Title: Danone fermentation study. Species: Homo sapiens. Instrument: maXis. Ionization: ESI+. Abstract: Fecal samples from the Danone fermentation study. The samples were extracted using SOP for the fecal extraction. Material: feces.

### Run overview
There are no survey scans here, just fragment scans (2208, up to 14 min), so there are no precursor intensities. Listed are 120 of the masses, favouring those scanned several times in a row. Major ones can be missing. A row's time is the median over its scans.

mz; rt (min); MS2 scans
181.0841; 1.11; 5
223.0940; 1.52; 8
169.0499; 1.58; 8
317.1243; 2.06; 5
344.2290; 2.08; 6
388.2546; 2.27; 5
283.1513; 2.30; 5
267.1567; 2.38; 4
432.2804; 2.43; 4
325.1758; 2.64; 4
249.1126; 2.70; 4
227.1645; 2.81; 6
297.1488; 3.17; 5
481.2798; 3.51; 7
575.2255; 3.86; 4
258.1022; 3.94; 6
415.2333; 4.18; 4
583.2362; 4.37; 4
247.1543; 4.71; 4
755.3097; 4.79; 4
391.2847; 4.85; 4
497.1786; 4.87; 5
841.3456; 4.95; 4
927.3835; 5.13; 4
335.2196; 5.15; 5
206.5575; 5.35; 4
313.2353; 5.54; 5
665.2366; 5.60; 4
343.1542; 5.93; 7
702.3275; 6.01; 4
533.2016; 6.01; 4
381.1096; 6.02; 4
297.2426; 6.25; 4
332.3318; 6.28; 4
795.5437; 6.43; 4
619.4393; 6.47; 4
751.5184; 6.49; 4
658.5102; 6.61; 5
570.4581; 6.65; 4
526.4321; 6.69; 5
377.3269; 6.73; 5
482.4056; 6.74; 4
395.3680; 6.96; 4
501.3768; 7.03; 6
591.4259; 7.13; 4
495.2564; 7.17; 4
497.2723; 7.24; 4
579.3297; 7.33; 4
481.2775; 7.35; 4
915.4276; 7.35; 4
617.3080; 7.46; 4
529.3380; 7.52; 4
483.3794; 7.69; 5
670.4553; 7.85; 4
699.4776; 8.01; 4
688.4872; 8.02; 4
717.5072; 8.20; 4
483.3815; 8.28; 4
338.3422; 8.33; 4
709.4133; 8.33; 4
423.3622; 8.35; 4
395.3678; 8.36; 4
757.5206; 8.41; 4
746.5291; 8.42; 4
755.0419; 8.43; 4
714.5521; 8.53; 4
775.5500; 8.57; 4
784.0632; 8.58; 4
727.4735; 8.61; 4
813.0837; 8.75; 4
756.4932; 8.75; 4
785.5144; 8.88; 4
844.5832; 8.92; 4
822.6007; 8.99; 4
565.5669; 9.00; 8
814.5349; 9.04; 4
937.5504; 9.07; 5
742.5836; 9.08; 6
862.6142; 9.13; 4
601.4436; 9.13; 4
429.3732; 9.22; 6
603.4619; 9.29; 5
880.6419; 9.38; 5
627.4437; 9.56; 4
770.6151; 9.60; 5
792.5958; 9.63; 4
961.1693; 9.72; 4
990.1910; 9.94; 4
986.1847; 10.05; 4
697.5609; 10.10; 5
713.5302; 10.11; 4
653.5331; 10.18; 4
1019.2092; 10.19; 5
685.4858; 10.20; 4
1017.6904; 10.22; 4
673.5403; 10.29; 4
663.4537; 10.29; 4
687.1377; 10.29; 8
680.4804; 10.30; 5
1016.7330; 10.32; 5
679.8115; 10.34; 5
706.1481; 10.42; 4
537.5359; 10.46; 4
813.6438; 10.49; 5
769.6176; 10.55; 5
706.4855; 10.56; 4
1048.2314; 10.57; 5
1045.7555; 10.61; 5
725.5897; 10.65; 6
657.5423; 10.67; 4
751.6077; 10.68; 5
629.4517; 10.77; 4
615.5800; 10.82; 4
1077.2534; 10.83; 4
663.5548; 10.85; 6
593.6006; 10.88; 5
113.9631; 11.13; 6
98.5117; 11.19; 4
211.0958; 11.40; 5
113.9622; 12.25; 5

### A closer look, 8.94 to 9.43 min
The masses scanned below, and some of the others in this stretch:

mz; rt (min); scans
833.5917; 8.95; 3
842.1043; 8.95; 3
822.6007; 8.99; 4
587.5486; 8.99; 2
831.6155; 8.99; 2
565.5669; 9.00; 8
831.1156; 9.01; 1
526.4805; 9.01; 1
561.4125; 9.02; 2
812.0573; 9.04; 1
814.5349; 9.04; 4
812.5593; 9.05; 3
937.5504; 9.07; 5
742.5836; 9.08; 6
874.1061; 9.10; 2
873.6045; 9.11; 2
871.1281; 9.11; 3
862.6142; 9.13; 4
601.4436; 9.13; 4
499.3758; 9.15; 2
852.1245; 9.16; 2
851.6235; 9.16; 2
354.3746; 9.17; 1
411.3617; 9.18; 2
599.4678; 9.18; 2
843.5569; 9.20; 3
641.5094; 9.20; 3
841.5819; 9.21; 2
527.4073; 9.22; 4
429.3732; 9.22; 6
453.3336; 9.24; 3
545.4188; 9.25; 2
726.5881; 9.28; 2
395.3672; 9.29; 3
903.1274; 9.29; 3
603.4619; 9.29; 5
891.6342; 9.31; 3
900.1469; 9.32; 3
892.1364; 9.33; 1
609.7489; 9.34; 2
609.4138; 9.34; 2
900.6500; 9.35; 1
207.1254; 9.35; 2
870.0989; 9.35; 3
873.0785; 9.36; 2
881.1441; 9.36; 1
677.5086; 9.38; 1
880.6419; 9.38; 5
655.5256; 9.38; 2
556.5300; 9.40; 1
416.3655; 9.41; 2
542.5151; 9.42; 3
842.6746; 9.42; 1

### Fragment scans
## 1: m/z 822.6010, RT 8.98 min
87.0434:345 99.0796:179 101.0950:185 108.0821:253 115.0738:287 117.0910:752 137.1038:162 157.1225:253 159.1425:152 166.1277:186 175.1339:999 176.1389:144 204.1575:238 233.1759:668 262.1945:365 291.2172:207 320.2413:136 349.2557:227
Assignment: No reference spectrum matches. No confident formula. Fragments with one fitting formula: 157.1225 C9H17O2+, 117.0910 C6H13O2+, 87.0434 C4H7O2+.

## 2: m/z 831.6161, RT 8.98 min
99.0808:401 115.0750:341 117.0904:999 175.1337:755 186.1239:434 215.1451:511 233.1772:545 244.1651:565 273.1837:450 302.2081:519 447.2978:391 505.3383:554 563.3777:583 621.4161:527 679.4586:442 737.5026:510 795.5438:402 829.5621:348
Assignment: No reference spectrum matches. No confident formula. Fragments with one fitting formula: 99.0808 C6H11O+.

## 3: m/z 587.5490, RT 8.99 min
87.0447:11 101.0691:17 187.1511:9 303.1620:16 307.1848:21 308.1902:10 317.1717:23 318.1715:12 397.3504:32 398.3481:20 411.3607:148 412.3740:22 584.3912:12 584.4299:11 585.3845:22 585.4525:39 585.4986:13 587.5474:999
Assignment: Best ion formula, uncertain: C36H72N2NaO2+. Another ion of the same compound would help confirm this.

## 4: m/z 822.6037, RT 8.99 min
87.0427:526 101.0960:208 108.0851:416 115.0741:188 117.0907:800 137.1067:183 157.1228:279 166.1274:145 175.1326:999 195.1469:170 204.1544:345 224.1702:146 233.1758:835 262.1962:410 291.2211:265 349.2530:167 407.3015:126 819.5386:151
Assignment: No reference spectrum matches. No confident formula. Fragments with one fitting formula: 157.1228 C9H17O2+, 137.1067 C8H13N2+.

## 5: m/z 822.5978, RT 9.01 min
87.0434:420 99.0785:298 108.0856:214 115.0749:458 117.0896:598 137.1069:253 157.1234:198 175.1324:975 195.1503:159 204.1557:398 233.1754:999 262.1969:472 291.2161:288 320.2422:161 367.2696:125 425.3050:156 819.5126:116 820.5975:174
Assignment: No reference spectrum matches. No confident formula. Fragments with one fitting formula: 137.1069 C8H13N2+, 87.0434 C4H7O2+.

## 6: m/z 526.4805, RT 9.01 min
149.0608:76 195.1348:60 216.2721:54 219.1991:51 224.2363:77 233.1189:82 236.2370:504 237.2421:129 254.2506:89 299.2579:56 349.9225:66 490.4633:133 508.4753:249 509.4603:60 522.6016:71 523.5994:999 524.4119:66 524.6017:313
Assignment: Best ion formula, uncertain: C32H64NO4+. This scan alone may not settle the call. Some main peaks are unassigned, so the spectrum may be mixed.

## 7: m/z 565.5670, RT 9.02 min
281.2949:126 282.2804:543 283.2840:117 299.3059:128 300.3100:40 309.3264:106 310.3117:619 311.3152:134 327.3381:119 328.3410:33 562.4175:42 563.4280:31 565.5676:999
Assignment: [M+H]+ of C36H72N2O2; probably N-[2-(hexadecanoylamino)ethyl]octadecanamide, CCCCCCCCCCCCCCCCCC(=O)NCCNC(=O)CCCCCCCCCCCCCCC or a near isomer.
Peak assignments:
- m/z 281.2949 C18H37N2+
- m/z 282.2804 C18H36NO+
- m/z 299.3059 C18H39N2O+
- m/z 309.3264 C20H41N2+
- m/z 310.3117 C20H40NO+
- m/z 327.3381 C20H43N2O+
- m/z 565.5676 precursor

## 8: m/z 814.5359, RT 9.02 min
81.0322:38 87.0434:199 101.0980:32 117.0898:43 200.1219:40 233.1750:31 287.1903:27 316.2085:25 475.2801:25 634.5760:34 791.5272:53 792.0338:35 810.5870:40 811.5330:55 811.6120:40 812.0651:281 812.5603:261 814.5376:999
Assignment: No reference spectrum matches. No confident formula. Fragments with one fitting formula: 87.0434 C4H7O2+.

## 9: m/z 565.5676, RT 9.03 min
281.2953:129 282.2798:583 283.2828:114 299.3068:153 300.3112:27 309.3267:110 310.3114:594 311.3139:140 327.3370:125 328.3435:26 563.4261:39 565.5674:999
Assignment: [M+H]+ of C36H72N2O2; probably N-[2-(hexadecanoylamino)ethyl]octadecanamide, CCCCCCCCCCCCCCCCCC(=O)NCCNC(=O)CCCCCCCCCCCCCCC or a near isomer.
Peak assignments:
- m/z 281.2953 C18H37N2+
- m/z 282.2798 C18H36NO+
- m/z 299.3068 C18H39N2O+
- m/z 309.3267 C20H41N2+
- m/z 310.3114 C20H40NO+
- m/z 327.3370 C20H43N2O+
- m/z 565.5674 precursor

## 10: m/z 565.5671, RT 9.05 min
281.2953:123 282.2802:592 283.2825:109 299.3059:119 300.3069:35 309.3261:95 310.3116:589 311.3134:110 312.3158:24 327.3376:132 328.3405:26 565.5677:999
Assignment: [M+H]+ of C36H72N2O2; probably N-[2-(hexadecanoylamino)ethyl]octadecanamide, CCCCCCCCCCCCCCCCCC(=O)NCCNC(=O)CCCCCCCCCCCCCCC or a near isomer. Likely class: Fatty Acyls.
Peak assignments:
- m/z 281.2953 C18H37N2+
- m/z 282.2802 C18H36NO+
- m/z 299.3059 C18H39N2O+
- m/z 309.3261 C20H41N2+
- m/z 310.3116 C20H40NO+
- m/z 327.3376 C20H43N2O+
- m/z 565.5677 precursor

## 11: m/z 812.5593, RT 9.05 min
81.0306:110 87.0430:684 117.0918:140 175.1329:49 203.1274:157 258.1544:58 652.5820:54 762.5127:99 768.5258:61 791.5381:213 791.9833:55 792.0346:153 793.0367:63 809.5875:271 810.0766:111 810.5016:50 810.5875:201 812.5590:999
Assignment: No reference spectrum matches. No confident formula. Fragments with one fitting formula: 117.0918 C6H13O2+, 87.0430 C4H7O2+.

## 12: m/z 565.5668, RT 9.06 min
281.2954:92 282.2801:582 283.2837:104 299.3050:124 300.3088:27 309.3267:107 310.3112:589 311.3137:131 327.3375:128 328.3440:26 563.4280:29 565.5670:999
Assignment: [M+H]+ of C36H72N2O2; probably N-[2-(hexadecanoylamino)ethyl]octadecanamide, CCCCCCCCCCCCCCCCCC(=O)NCCNC(=O)CCCCCCCCCCCCCCC or a near isomer.
Peak assignments:
- m/z 281.2954 C18H37N2+
- m/z 282.2801 C18H36NO+
- m/z 299.3050 C18H39N2O+
- m/z 309.3267 C20H41N2+
- m/z 310.3112 C20H40NO+
- m/z 327.3375 C20H43N2O+
- m/z 565.5670 precursor

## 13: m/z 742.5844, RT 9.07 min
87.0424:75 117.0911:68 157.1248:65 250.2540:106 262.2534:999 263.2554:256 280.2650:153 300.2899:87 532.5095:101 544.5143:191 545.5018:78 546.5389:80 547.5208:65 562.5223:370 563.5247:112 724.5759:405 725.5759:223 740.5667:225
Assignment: Likely formula C42H79NO9 ([M+H]+, ion C42H80NO9+).

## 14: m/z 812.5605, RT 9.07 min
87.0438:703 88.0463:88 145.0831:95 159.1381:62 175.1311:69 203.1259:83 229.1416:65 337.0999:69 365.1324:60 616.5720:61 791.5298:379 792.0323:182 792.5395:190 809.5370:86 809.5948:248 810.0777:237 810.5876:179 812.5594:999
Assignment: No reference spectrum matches. No confident formula. Fragments with one fitting formula: 159.1381 C9H19O2+, 87.0438 C4H7O2+.

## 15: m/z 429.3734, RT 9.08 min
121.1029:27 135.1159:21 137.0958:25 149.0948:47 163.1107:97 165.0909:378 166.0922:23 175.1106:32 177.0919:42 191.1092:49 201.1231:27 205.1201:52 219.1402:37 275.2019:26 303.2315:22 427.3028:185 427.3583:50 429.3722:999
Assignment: Composition C29H49O2+; not identified further. This scan alone may not settle the call.
Peak assignments:
- m/z 135.1159 C10H15+
- m/z 137.0958 C9H13O+
- m/z 163.1107 C11H15O+
- m/z 165.0909 C10H13O2+
- m/z 175.1106 C12H15O+
- m/z 303.2315 C20H31O2+
- m/z 429.3722 precursor

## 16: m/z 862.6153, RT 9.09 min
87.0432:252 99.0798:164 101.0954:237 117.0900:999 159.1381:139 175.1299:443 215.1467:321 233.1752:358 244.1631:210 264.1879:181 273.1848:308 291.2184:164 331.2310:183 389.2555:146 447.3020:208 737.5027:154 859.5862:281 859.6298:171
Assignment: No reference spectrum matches. No confident formula. Fragments with one fitting formula: 159.1381 C9H19O2+, 87.0432 C4H7O2+.

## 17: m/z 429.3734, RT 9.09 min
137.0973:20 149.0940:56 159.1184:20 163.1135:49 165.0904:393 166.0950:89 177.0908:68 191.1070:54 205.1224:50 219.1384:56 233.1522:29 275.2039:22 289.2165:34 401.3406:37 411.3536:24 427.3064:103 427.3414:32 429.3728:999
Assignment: Likely formula C29H48O2 ([M+H]+, ion C29H49O2+).
Chance of each structure for C29H48O2 [M+H]+:
- Cc1c(C)c2c(c(C)c1O)CCC(C)(C=CCC(C)CCCC(C)CCCC(C)C)O2, p=25%
- Cc1c(C)c2c(c(C)c1O)CCC(C)(CCCC(C)CCCC(C)CCC1CC1C)O2, p=4%
- C=C(C)C(CCC(C)CCCC(C)C)CCC1(C)CCc2c(C)c(O)c(C)c(C)c2O1, p=3%
- not listed, p=68%
Peak assignments:
- m/z 165.0904 C10H13O2+
- m/z 177.0908 C11H13O2+
- m/z 191.1070 C12H15O2+
- m/z 205.1224 C13H17O2+
- m/z 219.1384 C14H19O2+
- m/z 233.1522 C15H21O2+
- m/z 289.2165 C19H29O2+
- m/z 401.3406 C27H45O2+ (loss of C2H4)
- m/z 429.3728 precursor

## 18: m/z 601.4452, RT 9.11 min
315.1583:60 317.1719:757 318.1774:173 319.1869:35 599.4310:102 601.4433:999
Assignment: Best ion formula, uncertain: C37H61O6+. This scan alone may not settle the call.

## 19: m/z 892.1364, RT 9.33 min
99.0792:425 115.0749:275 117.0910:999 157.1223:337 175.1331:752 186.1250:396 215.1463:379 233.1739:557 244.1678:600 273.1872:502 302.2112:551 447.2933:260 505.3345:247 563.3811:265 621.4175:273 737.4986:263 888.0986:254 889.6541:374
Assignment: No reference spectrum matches. No confident formula. Fragments with one fitting formula: 157.1223 C9H17O2+, 117.0910 C6H13O2+.

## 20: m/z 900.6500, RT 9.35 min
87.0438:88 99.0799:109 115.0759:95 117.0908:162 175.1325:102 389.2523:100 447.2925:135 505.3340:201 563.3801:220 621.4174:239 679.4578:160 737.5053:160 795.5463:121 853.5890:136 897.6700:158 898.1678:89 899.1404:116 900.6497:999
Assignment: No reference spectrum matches. No confident formula. Fragments with one fitting formula: 115.0759 C6H11O2+, 87.0438 C4H7O2+.

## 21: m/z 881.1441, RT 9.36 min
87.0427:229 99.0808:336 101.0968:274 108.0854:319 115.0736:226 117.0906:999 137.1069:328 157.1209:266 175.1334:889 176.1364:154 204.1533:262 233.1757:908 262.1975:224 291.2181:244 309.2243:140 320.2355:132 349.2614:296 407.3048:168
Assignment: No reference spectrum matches. No confident formula. Fragments with one fitting formula: 137.1069 C8H13N2+, 101.0968 C6H13O+, 99.0808 C6H11O+.

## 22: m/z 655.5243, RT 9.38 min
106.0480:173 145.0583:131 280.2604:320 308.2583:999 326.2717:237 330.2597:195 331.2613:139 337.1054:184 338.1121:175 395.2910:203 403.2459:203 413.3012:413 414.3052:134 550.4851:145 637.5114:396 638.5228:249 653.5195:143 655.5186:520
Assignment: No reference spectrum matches. No confident formula. Mass differences fit H2O to 637.5114.

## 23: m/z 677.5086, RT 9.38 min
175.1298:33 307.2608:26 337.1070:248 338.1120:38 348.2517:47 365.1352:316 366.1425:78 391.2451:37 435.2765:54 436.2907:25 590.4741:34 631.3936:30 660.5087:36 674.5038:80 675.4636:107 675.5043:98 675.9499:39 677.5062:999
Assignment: Best ion formula, uncertain: C37H70N2NaO7+. This scan alone may not settle the call.

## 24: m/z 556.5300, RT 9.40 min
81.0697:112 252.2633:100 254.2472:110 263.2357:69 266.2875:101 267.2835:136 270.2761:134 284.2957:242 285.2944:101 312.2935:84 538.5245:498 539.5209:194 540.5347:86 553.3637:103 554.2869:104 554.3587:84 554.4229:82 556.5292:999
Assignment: Composition C34H70NO4+; not identified further.

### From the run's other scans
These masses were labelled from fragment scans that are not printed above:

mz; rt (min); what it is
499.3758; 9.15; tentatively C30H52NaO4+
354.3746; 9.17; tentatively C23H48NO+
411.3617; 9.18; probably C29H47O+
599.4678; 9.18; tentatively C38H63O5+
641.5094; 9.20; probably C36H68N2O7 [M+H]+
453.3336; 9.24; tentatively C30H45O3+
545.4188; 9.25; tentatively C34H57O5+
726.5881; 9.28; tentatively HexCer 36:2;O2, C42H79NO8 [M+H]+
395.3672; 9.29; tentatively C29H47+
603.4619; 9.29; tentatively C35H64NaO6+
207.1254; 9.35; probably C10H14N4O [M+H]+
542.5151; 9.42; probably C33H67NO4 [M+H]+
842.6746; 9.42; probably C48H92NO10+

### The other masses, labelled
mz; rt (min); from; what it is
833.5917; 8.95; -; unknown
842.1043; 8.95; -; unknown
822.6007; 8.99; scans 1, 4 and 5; unknown
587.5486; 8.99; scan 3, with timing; probably [M+Na]+ of the molecule that gives 565.5669 (likely N-[2-(hexadecanoylamino)ethyl]octadecanamide or an isomer), usually a lab contaminant
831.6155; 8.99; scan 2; unknown
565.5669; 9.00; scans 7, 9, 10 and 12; likely N-[2-(hexadecanoylamino)ethyl]octadecanamide or an isomer, C36H72N2O2 [M+H]+, usually a lab contaminant
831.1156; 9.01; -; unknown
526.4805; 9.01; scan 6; tentatively C32H64NO4+ (the spectrum may be mixed)
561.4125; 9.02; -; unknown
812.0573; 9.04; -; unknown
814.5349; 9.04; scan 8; unknown
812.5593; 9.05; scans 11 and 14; unknown
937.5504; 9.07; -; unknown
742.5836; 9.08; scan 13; probably C42H79NO9 [M+H]+
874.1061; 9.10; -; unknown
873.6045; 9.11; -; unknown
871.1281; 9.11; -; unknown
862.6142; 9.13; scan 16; unknown
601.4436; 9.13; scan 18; tentatively C37H61O6+
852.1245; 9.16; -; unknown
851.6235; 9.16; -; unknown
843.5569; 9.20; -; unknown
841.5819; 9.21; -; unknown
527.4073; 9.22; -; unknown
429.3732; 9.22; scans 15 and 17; probably C29H48O2 [M+H]+
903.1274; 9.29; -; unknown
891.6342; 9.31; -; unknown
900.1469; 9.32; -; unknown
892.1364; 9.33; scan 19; unknown
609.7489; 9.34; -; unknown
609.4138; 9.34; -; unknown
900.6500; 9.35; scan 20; unknown
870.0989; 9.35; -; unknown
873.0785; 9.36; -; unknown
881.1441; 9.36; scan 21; unknown
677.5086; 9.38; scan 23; tentatively C37H70N2NaO7+
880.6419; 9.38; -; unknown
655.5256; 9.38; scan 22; unknown
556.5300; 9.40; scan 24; probably C34H70NO4+
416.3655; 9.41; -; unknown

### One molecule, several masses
- At 9.00 min, 2 masses probably come from one molecule, likely N-[2-(hexadecanoylamino)ethyl]octadecanamide or an isomer (C36H72N2O2), usually a lab contaminant: 565.5669 [M+H]+ and 587.5486 [M+Na]+.